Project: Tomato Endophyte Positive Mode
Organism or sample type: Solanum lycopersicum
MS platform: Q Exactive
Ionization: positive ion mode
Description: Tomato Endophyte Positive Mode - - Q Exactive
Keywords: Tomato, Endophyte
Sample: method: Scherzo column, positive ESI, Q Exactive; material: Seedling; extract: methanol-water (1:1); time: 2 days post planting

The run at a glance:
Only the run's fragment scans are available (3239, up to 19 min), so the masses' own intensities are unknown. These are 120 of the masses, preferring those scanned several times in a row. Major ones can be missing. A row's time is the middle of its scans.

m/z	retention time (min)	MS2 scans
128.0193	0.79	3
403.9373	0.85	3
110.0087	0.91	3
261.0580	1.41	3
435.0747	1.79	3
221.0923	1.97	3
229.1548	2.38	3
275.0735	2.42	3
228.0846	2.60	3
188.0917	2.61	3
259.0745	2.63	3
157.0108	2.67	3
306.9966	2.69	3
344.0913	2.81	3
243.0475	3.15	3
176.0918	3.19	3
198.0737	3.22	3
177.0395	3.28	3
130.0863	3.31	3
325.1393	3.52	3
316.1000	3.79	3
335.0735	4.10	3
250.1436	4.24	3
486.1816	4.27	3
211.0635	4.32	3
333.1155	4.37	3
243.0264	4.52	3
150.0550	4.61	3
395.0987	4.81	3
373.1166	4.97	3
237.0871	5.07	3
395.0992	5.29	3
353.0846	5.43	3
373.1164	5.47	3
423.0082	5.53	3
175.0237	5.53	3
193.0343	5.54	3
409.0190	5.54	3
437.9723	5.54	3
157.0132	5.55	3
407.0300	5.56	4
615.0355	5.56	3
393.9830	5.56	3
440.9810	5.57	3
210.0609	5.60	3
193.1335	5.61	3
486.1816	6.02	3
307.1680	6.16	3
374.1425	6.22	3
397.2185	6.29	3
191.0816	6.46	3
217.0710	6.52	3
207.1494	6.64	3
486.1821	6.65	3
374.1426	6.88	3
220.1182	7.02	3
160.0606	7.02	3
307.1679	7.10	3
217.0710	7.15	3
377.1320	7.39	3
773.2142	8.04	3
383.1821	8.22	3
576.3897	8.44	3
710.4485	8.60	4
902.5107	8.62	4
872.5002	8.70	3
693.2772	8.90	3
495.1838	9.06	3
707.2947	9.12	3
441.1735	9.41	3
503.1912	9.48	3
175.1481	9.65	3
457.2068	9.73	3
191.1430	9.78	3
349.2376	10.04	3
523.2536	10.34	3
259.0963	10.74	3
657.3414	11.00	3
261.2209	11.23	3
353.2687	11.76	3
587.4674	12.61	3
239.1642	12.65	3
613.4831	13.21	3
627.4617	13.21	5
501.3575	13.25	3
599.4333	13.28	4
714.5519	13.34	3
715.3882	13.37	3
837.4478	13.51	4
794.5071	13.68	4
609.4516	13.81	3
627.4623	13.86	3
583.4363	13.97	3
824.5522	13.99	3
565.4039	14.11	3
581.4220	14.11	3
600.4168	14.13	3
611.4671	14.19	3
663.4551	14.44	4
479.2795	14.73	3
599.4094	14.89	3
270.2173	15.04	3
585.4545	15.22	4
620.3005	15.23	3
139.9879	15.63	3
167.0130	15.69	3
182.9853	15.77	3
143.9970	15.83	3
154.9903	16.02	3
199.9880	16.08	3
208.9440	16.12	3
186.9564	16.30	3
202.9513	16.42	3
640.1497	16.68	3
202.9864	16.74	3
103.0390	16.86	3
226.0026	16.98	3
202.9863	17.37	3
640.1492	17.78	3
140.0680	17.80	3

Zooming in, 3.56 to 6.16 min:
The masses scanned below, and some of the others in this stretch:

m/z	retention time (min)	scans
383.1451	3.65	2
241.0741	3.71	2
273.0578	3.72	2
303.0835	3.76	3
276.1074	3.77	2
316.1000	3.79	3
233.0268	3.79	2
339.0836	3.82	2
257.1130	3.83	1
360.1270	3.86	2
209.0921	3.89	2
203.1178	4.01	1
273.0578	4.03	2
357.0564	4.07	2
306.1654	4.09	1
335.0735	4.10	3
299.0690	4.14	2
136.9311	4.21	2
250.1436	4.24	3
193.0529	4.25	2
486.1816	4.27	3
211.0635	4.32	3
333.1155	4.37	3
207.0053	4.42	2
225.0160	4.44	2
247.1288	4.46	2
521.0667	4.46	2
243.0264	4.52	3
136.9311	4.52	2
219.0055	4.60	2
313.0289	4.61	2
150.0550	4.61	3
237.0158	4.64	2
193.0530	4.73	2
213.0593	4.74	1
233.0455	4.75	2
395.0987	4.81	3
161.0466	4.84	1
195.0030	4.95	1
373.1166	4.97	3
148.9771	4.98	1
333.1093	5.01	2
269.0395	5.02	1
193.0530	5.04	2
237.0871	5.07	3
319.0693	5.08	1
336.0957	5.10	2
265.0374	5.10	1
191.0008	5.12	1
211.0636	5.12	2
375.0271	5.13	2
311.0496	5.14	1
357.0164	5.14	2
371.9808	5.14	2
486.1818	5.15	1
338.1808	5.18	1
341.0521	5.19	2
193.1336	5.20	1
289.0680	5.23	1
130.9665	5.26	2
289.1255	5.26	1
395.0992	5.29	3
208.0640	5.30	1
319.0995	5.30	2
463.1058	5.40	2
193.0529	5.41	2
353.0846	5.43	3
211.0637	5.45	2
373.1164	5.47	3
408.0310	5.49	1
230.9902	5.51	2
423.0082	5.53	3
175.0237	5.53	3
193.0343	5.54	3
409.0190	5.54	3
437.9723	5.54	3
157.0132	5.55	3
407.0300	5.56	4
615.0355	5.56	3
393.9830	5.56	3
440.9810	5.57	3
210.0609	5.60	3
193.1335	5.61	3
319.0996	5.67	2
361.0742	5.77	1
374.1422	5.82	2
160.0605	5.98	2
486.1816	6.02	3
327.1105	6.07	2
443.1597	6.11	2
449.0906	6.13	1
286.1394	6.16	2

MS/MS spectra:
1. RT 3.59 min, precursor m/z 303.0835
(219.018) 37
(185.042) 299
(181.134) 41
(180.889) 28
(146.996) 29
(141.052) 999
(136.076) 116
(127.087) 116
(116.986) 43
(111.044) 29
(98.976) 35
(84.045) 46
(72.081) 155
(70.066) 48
Fragments with one fitting formula: 127.087 C6H11N2O+, 72.081 C4H10N+. Candidate ion formulas, none certain: C12H11N6O4+ 0.34.

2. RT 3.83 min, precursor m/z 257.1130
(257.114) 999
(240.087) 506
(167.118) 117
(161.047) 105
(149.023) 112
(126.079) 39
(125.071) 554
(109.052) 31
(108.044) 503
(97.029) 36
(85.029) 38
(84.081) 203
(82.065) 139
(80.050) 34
Ion formula C11H17N2O5+; adduct and structure open. Estimated probability 1.00.
Structure candidates for C11H16N2O5 [M+H]+, most likely first: 1-(beta-Ribofuranosyl)-1,4-dihydronicotinamide, NC(=O)C1=CN(C2OC(CO)C(O)C2O)C=CC1 (52%) | not listed (48%)
Peak formulas, by exact mass: 257.114 = C11H17N2O5+ (precursor) | 240.087 = C11H14NO5+ (NH3 lost) | 167.118 = C9H15N2O+ (C2H2O4 lost) | 161.047 = C9H7NO2+• | 149.023 = C8H5O3+ | 125.071 = C6H9N2O+ | 108.044 = C6H6NO+ | 97.029 = C5H5O2+ | 85.029 = C4H5O2+ | 84.081 = C5H10N+ | 82.065 = C5H8N+ | 80.050 = C5H6N+

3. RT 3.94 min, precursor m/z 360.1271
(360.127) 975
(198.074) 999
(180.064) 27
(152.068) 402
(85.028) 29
Mass differences fit C6H10O5 to 198.074. Candidate ion formulas, none certain: C13H23NNaO9+ 0.12.

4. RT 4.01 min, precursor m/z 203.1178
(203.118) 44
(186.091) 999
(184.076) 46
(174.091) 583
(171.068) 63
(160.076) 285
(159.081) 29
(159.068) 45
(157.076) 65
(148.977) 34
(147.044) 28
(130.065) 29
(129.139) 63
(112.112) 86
Likely formula C12H14N2O ([M+H]+, ion C12H15N2O+). Estimated probability 0.98.
Structure candidates for C12H14N2O [M+H]+, most likely first: Tetrahydroharmol, CC1NCCc2c1[nH]c1cc(O)ccc21 (35%) | 1-methyl-2,3,4,9-tetrahydro-1H-pyrido[3,4-b]indol-6-ol, CC1NCCc2c1[nH]c1ccc(O)cc21 (9%) | 1,2,3,4,5,6-hexahydroazepino[4,5-b]indol-8-ol, Oc1ccc2c3c([nH]c2c1)CCNCC3 (8%) | 1-methyl-2,3,4,9-tetrahydro-1H-pyrido[3,4-b]indol-5-ol, CC1NCCc2c1[nH]c1cccc(O)c21 (5%) | not listed (43%)
Peak formulas, by exact mass: 203.118 = C12H15N2O+ (precursor) | 186.091 = C12H12NO+ (NH3 lost) | 174.091 = C11H12NO+ (CH3N lost) | 160.076 = C10H10NO+ (C2H5N lost) | 157.076 = C10H9N2+ (C2H6O lost)

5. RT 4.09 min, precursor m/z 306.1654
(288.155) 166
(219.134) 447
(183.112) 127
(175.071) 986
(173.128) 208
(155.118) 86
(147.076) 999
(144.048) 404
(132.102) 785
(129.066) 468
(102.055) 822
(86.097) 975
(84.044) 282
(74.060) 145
Likely formula C12H23N3O6 ([M+H]+, ion C12H24N3O6+). Estimated probability 0.98. Likely class: Polypeptides.
Structure candidates for C12H23N3O6 [M+H]+, most likely first: Ser-Ser-Leu, CC(C)CC(NC(=O)C(CO)NC(=O)C(N)CO)C(=O)O (49%) | Ser-Ser-Ile, CCC(C)C(NC(=O)C(CO)NC(=O)C(N)CO)C(=O)O (10%) | not listed (41%)
Peak formulas, by exact mass: 288.155 = C12H22N3O5+ (H2O lost) | 219.134 = C9H19N2O4+ (C3H5NO2 lost) | 183.112 = C9H15N2O2+ | 175.071 = C6H11N2O4+ | 173.128 = C8H17N2O2+ | 155.118 = C8H15N2O+ | 147.076 = C5H11N2O3+ | 132.102 = C6H14NO2+ | 129.066 = C5H9N2O2+ | 102.055 = C4H8NO2+ | 86.097 = C5H12N+ | 84.044 = C4H6NO+ | 74.060 = C3H8NO+

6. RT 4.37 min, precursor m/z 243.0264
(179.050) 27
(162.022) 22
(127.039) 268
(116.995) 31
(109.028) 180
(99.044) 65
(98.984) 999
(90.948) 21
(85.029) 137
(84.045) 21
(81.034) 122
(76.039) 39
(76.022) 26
Ion formula C6H12O8P+; adduct and structure open. Estimated probability 1.00.
Peak formulas, by exact mass: 127.039 = C6H7O3+ | 109.028 = C6H5O2+ | 99.044 = C5H7O2+ | 98.984 = H4O4P+ | 85.029 = C4H5O2+ | 81.034 = C5H5O+

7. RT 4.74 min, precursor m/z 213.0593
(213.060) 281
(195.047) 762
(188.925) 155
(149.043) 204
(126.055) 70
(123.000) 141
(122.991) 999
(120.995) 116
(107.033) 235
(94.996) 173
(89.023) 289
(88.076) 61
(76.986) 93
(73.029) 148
Best ion formula, uncertain: C7H15O5S+. What was isolated is the M+2 isotope of that ion.

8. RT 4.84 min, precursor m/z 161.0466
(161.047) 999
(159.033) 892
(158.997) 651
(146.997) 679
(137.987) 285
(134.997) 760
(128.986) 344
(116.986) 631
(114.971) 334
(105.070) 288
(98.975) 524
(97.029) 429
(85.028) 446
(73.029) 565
Fragments with one fitting formula: 97.029 C5H5O2+, 85.028 C4H5O2+, 73.029 C3H5O2+.

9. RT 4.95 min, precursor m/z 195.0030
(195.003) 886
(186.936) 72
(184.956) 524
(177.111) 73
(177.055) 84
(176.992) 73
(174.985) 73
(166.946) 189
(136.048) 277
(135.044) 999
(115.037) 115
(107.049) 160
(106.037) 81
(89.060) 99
Likely calcium adduct ion: CaC7H9NOS+. Estimated probability 0.55.

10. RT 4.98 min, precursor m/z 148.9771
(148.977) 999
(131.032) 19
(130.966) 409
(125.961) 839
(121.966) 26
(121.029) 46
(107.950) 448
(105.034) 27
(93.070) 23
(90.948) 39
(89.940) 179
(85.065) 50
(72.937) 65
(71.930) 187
Likely iron adduct ion: FeC2H7NO3+. Estimated probability 0.97.

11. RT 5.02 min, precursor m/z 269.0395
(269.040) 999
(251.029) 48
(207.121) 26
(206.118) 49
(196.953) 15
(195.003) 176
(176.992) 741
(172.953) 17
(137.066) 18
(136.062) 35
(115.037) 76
[M+Na]+ of C6H15O8P; best candidate, uncertain: glycero-3-phospho-(1'-glycerol), O=P(O)(OCC(O)CO)OCC(O)CO. Estimated probability 0.51.
Structure candidates for C6H15O8P [M+Na]+, most likely first: glycero-3-phospho-(1'-glycerol), O=P(O)(OCC(O)CO)OCC(O)CO (51%) | bis(1,3-dihydroxypropan-2-yl) hydrogen phosphate, O=P(O)(OC(CO)CO)OC(CO)CO (7%) | O=P(O)(OCC(O)CO)OC(CO)CO (4%) | not listed (38%)
Peak formulas, by exact mass: 269.040 = C6H15NaO8P+ (precursor) | 251.029 = C6H13NaO7P+ (H2O lost) | 195.003 = C3H9NaO6P+ (C3H6O2 lost) | 176.992 = C3H7NaO5P+ (C3H8O3 lost) | 115.037 = C3H8NaO3+

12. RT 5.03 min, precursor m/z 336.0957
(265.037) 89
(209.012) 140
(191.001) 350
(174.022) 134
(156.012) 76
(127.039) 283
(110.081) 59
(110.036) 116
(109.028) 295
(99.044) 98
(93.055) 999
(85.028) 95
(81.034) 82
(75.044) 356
Tentatively O=S(=O)(O)CC1OC(OCC(O)CO)C(O)C(O)C1O or a related isomer (C9H18O10S, [M+NH4]+). Estimated probability 0.68.
Peak formulas, by exact mass: 265.037 = C9H13O7S+ | 209.012 = C6H9O6S+ | 191.001 = C6H7O5S+ | 174.022 = C6H8NO3S+ | 156.012 = C6H6NO2S+ | 127.039 = C6H7O3+ | 110.036 = C6H6O2+• | 109.028 = C6H5O2+ | 99.044 = C5H7O2+ | 93.055 = C3H9O3+ | 85.028 = C4H5O2+ | 81.034 = C5H5O+ | 75.044 = C3H7O2+

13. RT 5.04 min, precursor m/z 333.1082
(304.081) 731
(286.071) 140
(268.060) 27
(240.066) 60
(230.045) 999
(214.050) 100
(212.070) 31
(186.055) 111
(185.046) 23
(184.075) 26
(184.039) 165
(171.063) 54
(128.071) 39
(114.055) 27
Likely formula C16H16N2O6 ([M+H]+, ion C16H17N2O6+). Estimated probability 0.75.
Structure candidates for C16H16N2O6 [M+H]+, most likely first: Desidustat, O=C(O)CNC(=O)c1c(O)c2ccccc2n(OCC2CC2)c1=O (15%) | O=C(O)CCC1(C(=O)O)NC(C(=O)O)Cc2c1[nH]c1ccccc21 (4%) | not listed (81%)
Peak formulas, by exact mass: 304.081 = C15H14NO6+ (CH3N lost) | 286.071 = C15H12NO5+ (CH5NO lost) | 240.066 = C14H10NO3+ (C2H7NO3 lost) | 230.045 = C12H8NO4+ | 214.050 = C12H8NO3+ | 186.055 = C11H8NO2+ | 184.039 = C11H6NO2+

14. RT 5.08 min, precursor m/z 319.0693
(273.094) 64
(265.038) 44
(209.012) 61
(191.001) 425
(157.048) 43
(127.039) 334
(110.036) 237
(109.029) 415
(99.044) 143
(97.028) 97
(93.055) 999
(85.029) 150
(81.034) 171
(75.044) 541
Comes out with scan 12, and the two masses fit one molecule, C9H18O10S, as [M+NH4]+ there and [M+H]+ here. Tentatively O=S(=O)(O)CC1OC(OCC(O)CO)C(O)C(O)C1O or a related isomer (C9H18O10S, [M+H]+). Estimated probability 0.53. Likely class: Glycerolipids.
Peak formulas, by exact mass: 265.038 = C9H13O7S+ (3 H2O lost) | 209.012 = C6H9O6S+ | 191.001 = C6H7O5S+ | 127.039 = C6H7O3+ | 110.036 = C6H6O2+• | 109.029 = C6H5O2+ | 99.044 = C5H7O2+ | 97.028 = C5H5O2+ | 93.055 = C3H9O3+ | 85.029 = C4H5O2+ | 81.034 = C5H5O+ | 75.044 = C3H7O2+

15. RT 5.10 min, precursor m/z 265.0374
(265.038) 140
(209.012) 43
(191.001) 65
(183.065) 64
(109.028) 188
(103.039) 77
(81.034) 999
Best ion formula, uncertain: C9H13O7S+. Estimated probability 0.66.
Peak formulas, by exact mass: 265.038 = C9H13O7S+ (precursor) | 209.012 = C6H9O6S+ (C3H4O lost) | 191.001 = C6H7O5S+ (C3H6O2 lost) | 183.065 = C9H11O4+ (H2O3S lost) | 109.028 = C6H5O2+ | 103.039 = C4H7O3+ | 81.034 = C5H5O+

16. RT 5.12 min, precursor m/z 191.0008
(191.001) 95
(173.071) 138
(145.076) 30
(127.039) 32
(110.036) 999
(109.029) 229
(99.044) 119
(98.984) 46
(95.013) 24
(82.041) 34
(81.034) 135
Ion formula C6H7O5S+; adduct and structure open. May be an in-source fragment. Estimated probability 0.98.
Peak formulas, by exact mass: 191.001 = C6H7O5S+ (precursor) | 110.036 = C6H6O2+• | 109.029 = C6H5O2+ (H2O3S lost) | 99.044 = C5H7O2+ (CO3S lost) | 81.034 = C5H5O+

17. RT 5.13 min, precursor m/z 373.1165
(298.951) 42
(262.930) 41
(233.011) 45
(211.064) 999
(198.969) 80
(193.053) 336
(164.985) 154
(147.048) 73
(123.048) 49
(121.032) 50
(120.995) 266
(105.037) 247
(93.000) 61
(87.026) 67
Likely formula C13H24O10S ([M+H]+, ion C13H25O10S+). A better scan would help confirm this. Estimated probability 0.72.
Peak formulas, by exact mass: 211.064 = C7H15O5S+ | 193.053 = C7H13O4S+ | 164.985 = C4H5O5S+ | 147.048 = C6H11O2S+ | 123.048 = C4H11O2S+ | 121.032 = C4H9O2S+ | 120.995 = C3H5O3S+ | 105.037 = C4H9OS+ | 93.000 = C2H5O2S+ | 87.026 = C4H7S+

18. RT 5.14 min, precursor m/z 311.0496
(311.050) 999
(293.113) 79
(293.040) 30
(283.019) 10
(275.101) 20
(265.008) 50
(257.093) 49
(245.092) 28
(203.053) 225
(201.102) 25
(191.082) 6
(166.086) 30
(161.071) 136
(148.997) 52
Best ion formula, uncertain: C8H17NaO9P+. This ion alone may not settle the call. Estimated probability 0.69.
Peak formulas, by exact mass: 311.050 = C8H17NaO9P+ (precursor) | 293.040 = C8H15NaO8P+ (H2O lost) | 283.019 = C6H13NaO9P+ (C2H4 lost) | 265.008 = C6H11NaO8P+ (C2H6O lost) | 203.053 = C6H12NaO6+ | 148.997 = C2H7NaO4P+

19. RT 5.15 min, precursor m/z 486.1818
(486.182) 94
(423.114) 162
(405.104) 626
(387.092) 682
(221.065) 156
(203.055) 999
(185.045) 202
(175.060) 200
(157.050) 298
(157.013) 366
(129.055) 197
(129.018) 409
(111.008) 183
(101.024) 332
Likely formula C18H28O14 ([M+NH4]+, ion C18H32NO14+). Estimated probability 0.86.
Peak formulas, by exact mass: 486.182 = C18H32NO14+ (precursor) | 423.114 = C16H23O13+ | 405.104 = C16H21O12+ | 387.092 = C16H19O11+ | 221.065 = C8H13O7+ | 203.055 = C8H11O6+ | 185.045 = C8H9O5+ | 175.060 = C7H11O5+ | 157.050 = C7H9O4+ | 157.013 = C6H5O5+ | 129.055 = C6H9O3+ | 129.018 = C5H5O4+ | 111.008 = C5H3O3+ | 101.024 = C4H5O3+

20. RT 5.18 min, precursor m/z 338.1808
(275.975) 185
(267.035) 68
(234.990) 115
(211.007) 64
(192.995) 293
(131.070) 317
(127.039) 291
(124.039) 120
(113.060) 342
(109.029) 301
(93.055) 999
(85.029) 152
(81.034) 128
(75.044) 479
Best ion formula, uncertain: C14H28NO8+. Estimated probability 0.53.
Peak formulas, by exact mass: 131.070 = C6H11O3+ | 127.039 = C6H7O3+ | 113.060 = C6H9O2+ | 109.029 = C6H5O2+ | 93.055 = C3H9O3+ | 85.029 = C4H5O2+ | 81.034 = C5H5O+ | 75.044 = C3H7O2+

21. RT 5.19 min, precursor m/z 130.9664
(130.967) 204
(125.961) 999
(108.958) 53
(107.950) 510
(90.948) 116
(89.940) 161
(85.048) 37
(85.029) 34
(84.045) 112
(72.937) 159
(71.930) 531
Likely inorganic or metal-containing ion. Estimated probability 0.80.

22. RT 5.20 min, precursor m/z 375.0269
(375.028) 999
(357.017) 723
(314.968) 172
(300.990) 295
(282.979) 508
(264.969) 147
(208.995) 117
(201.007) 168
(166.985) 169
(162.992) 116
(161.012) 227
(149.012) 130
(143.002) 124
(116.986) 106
Likely metal adduct ion. Estimated probability 0.81.

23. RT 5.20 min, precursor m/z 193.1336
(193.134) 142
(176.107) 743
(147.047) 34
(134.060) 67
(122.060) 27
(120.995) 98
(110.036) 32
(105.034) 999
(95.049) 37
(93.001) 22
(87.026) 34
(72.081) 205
[M+H]+ of C11H16N2O; best candidate, uncertain: Aminobutyl benzamide, NCCCCNC(=O)c1ccccc1. Estimated probability 0.67.
Structure candidates for C11H16N2O [M+H]+, most likely first: Aminobutyl benzamide, NCCCCNC(=O)c1ccccc1 (67%) | not listed (33%)
Peak formulas, by exact mass: 193.134 = C11H17N2O+ (precursor) | 176.107 = C11H14NO+ (NH3 lost) | 134.060 = C8H8NO+ (C3H9N lost) | 105.034 = C7H5O+ (C4H12N2 lost) | 72.081 = C4H10N+

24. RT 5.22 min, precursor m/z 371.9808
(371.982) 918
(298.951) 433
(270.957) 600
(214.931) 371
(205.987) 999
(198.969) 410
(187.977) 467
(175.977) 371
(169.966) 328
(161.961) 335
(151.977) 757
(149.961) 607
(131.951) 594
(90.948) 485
Likely inorganic or metal-containing ion. Estimated probability 0.80.

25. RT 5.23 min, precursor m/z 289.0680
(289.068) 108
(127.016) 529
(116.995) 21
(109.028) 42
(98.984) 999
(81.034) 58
Likely formula C8H17O9P ([M+H]+, ion C8H18O9P+). Estimated probability 0.77.
Structure candidates for C8H17O9P [M+H]+, most likely first: ethyl (2,3,4,5,6-pentahydroxycyclohexyl) hydrogen phosphate, CCOP(=O)(O)OC1C(O)C(O)C(O)C(O)C1O (46%) | not listed (54%)
Peak formulas, by exact mass: 289.068 = C8H18O9P+ (precursor) | 127.016 = C2H8O4P+ | 109.028 = C6H5O2+ | 98.984 = H4O4P+ | 81.034 = C5H5O+

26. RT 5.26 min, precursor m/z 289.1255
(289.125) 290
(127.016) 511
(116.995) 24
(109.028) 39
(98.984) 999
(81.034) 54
Fragments with one fitting formula: 81.034 C5H5O+. Candidate ion formulas, none certain: C11H22NaO7+ 0.50.

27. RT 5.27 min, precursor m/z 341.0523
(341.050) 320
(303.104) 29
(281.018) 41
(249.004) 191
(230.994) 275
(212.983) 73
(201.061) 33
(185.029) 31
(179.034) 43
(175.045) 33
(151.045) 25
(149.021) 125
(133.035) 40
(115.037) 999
[M+Na]+ of C9H18O10S; probably O=S(=O)(O)CC1OC(OCC(O)CO)C(O)C(O)C1O or a near isomer. Estimated probability 0.70.
Peak formulas, by exact mass: 341.050 = C9H18NaO10S+ (precursor) | 249.004 = C6H10NaO7S+ (C3H8O3 lost) | 179.034 = C9H7O4+ | 115.037 = C3H8NaO3+

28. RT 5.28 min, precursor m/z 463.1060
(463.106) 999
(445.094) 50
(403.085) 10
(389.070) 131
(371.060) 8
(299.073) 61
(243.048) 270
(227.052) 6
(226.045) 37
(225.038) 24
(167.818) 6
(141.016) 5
Best ion formula, uncertain: C16H24NaO14+. Estimated probability 0.81.
Peak formulas, by exact mass: 463.106 = C16H24NaO14+ (precursor) | 445.094 = C16H22NaO13+ (H2O lost) | 389.070 = C13H18NaO12+ (C3H6O2 lost) | 299.073 = C11H16NaO8+ | 243.048 = C8H12NaO7+ | 225.038 = C8H10NaO6+

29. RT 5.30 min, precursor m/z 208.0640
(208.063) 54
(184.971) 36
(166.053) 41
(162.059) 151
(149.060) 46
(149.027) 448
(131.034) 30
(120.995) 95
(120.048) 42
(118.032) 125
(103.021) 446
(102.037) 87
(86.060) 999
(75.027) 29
Likely formula C7H13NO4S ([M+H]+, ion C7H14NO4S+). Estimated probability 1.00.
Structure candidates for C7H13NO4S [M+H]+, most likely first: CC(=O)NCCSCC(O)C(=O)O (in silico) (17%) | S-(2-Hydroxyethyl)-N-acetyl-cysteine, CC(=O)NC(CSCCO)C(=O)O (4%) | not listed (79%)
Peak formulas, by exact mass: 208.063 = C7H14NO4S+ (precursor) | 166.053 = C5H12NO3S+ (C2H2O lost) | 162.059 = C6H12NO2S+ (CH2O2 lost) | 149.027 = C5H9O3S+ (C2H5NO lost) | 120.995 = C3H5O3S+ (C4H9NO lost) | 120.048 = C4H10NOS+ (C3H4O3 lost) | 118.032 = C4H8NOS+ (C3H6O3 lost) | 103.021 = C4H7OS+ | 102.037 = C4H8NS+ | 86.060 = C4H8NO+

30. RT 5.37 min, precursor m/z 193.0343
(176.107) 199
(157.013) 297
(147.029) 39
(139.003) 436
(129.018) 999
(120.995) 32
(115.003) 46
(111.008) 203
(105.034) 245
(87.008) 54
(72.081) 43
Neutral formula C6H8O7 ([M+H]+); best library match Citric acid, SMILES O=C(O)CC(O)(CC(=O)O)C(=O)O.
Peak formulas, by exact mass: 157.013 = C6H5O5+ (2 H2O lost) | 147.029 = C5H7O5+ (CH2O2 lost) | 129.018 = C5H5O4+ (CH2O2 + H2O lost) | 115.003 = C4H3O4+ (C2H6O3 lost) | 111.008 = C5H3O3+ | 87.008 = C3H3O3+

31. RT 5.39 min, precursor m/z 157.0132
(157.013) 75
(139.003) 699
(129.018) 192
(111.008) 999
Comes out with scan 30, and the two masses fit one molecule, C6H8O7, as [M+H]+ there and [M+H-2H2O]+ here. The ion is then C6H5O5+.
Peak formulas, by exact mass: 157.013 = C6H5O5+ (precursor) | 129.018 = C5H5O4+ (CO lost) | 111.008 = C5H3O3+ (CH2O2 lost)

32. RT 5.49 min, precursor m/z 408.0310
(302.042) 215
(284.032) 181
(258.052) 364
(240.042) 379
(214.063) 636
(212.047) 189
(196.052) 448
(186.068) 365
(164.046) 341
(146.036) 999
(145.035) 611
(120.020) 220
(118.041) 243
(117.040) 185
Formula only (level 4): C14H7F2N7O4S, [M+H]+.

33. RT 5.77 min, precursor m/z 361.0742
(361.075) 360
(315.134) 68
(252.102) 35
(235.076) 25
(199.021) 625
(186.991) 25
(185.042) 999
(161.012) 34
Ion formula C12H18NaO11+; adduct and structure open. Estimated probability 0.99.
Structure candidates for C12H18O11 [M+Na]+, most likely first: ascorbyl glucoside, O=C1OC(C(O)CO)C(O)=C1OC1OC(CO)C(O)C(O)C1O (21%) | not listed (79%)
Peak formulas, by exact mass: 361.075 = C12H18NaO11+ (precursor) | 199.021 = C6H8NaO6+ | 185.042 = C6H10NaO5+

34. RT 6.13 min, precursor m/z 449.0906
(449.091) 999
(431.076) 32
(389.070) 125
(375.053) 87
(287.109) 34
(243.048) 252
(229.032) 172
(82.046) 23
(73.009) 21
Best ion formula, uncertain: C15H22NaO14+. Estimated probability 0.70.
Peak formulas, by exact mass: 449.091 = C15H22NaO14+ (precursor) | 389.070 = C13H18NaO12+ (C2H4O2 lost) | 375.053 = C12H16NaO12+ (C3H6O2 lost) | 287.109 = C11H20NaO7+ | 243.048 = C8H12NaO7+ | 229.032 = C7H10NaO7+

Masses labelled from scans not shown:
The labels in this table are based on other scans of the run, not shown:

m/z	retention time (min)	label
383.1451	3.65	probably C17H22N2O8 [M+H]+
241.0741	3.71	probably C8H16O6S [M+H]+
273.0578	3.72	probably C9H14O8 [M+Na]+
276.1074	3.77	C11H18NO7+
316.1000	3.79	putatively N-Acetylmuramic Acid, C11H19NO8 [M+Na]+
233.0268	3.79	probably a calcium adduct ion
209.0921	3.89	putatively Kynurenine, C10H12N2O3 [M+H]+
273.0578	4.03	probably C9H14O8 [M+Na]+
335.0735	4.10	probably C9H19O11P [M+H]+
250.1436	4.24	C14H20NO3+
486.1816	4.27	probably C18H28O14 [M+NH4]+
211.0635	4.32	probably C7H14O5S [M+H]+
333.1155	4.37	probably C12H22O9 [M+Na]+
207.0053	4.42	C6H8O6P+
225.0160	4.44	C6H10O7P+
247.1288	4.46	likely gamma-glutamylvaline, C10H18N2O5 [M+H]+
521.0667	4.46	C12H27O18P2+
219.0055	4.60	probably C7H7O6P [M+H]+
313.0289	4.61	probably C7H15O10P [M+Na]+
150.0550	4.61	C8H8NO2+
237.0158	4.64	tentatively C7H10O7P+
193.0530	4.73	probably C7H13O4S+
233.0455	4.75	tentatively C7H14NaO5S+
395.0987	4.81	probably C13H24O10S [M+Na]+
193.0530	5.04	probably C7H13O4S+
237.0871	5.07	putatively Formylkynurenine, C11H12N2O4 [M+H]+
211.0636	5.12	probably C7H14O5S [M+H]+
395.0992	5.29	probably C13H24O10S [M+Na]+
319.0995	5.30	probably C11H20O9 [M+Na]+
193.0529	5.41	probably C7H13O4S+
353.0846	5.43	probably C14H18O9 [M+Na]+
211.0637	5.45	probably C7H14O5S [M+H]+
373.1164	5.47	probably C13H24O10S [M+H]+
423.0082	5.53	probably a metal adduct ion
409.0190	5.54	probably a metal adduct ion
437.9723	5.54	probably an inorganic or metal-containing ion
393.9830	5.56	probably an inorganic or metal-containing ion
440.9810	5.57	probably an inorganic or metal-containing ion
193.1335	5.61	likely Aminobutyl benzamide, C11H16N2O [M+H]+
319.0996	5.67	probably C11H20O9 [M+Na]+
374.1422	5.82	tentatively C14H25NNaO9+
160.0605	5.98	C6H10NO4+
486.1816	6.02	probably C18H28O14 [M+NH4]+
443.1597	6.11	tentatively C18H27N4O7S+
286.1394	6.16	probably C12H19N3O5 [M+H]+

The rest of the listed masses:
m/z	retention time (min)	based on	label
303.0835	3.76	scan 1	unknown
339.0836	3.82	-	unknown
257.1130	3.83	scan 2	C11H17N2O5+
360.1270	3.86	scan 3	unknown
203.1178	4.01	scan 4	probably C12H14N2O [M+H]+
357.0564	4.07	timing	probably [M+Na]+ of the molecule that gives 335.0735 (C9H19O11P)
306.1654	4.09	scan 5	probably C12H23N3O6 [M+H]+
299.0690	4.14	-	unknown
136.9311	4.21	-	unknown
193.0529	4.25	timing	probably [M+H-H2O]+ of the molecule that gives 211.0635 (C7H14O5S)
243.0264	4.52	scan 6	C6H12O8P+
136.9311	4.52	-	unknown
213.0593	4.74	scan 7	perhaps an isotope peak of C7H15O5S+
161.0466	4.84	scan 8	unknown
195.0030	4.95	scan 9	probably a calcium adduct ion
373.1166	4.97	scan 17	probably C13H24O10S [M+H]+
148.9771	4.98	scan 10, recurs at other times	probably an iron adduct ion (perhaps background, or a peak's tail)
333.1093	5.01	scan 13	probably C16H16N2O6 [M+H]+
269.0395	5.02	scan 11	tentatively glycero-3-phospho-(1'-glycerol), C6H15O8P [M+Na]+
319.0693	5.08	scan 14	tentatively O=S(=O)(O)CC1OC(OCC(O)CO)C(O)C(O)C1O or an isomer, C9H18O10S [M+H]+
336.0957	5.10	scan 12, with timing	probably [M+NH4]+ of the molecule that gives 319.0693 (tentatively O=S(=O)(O)CC1OC(OCC(O)CO)C(O)C(O)C1O or an isomer)
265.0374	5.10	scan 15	tentatively C9H13O7S+
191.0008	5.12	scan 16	C6H7O5S+
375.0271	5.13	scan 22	probably a metal adduct ion
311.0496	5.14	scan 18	tentatively C8H17NaO9P+
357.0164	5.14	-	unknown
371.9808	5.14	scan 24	probably an inorganic or metal-containing ion
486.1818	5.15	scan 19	probably C18H28O14 [M+NH4]+
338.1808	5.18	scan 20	tentatively C14H28NO8+
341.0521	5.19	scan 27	likely O=S(=O)(O)CC1OC(OCC(O)CO)C(O)C(O)C1O or an isomer, C9H18O10S [M+Na]+
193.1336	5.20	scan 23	tentatively Aminobutyl benzamide, C11H16N2O [M+H]+
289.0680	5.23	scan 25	probably C8H17O9P [M+H]+
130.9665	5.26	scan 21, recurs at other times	probably an inorganic or metal-containing ion (perhaps background, or a peak's tail)
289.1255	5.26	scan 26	unknown
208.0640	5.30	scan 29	probably C7H13NO4S [M+H]+
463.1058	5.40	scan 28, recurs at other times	tentatively C16H24NaO14+ (perhaps background, or a peak's tail)
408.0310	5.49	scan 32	probably C14H7F2N7O4S [M+H]+
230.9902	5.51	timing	probably [M+K]+ of the molecule that gives 193.0343 (putatively Citric acid)
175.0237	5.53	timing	probably [M+H-H2O]+ of the molecule that gives 193.0343 (putatively Citric acid)
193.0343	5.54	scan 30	putatively Citric acid, C6H8O7 [M+H]+
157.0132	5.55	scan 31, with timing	probably [M+H-2H2O]+ of the molecule that gives 193.0343 (putatively Citric acid)
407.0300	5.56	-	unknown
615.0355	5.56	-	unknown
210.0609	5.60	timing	probably [M+NH4]+ of the molecule that gives 193.0343 (putatively Citric acid)
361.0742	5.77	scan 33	C12H18NaO11+
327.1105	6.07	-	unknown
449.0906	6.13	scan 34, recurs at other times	tentatively C15H22NaO14+ (perhaps background, or a peak's tail)

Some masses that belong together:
- At 4.10 min, 2 masses probably come from one molecule, C9H19O11P: 335.0735 [M+H]+ and 357.0564 [M+Na]+.
- At 4.32 min, 2 masses probably come from one molecule, C7H14O5S: 211.0635 [M+H]+ and 193.0529 [M+H-H2O]+.
- At 5.08 min, 2 masses probably come from one molecule, tentatively O=S(=O)(O)CC1OC(OCC(O)CO)C(O)C(O)C1O or an isomer (C9H18O10S): 319.0693 [M+H]+ and 336.0957 [M+NH4]+.
- At 5.54 min, 5 masses probably come from one molecule, putatively Citric acid (C6H8O7): 193.0343 [M+H]+, 210.0609 [M+NH4]+, 230.9902 [M+K]+, 175.0237 [M+H-H2O]+ and 157.0132 [M+H-2H2O]+.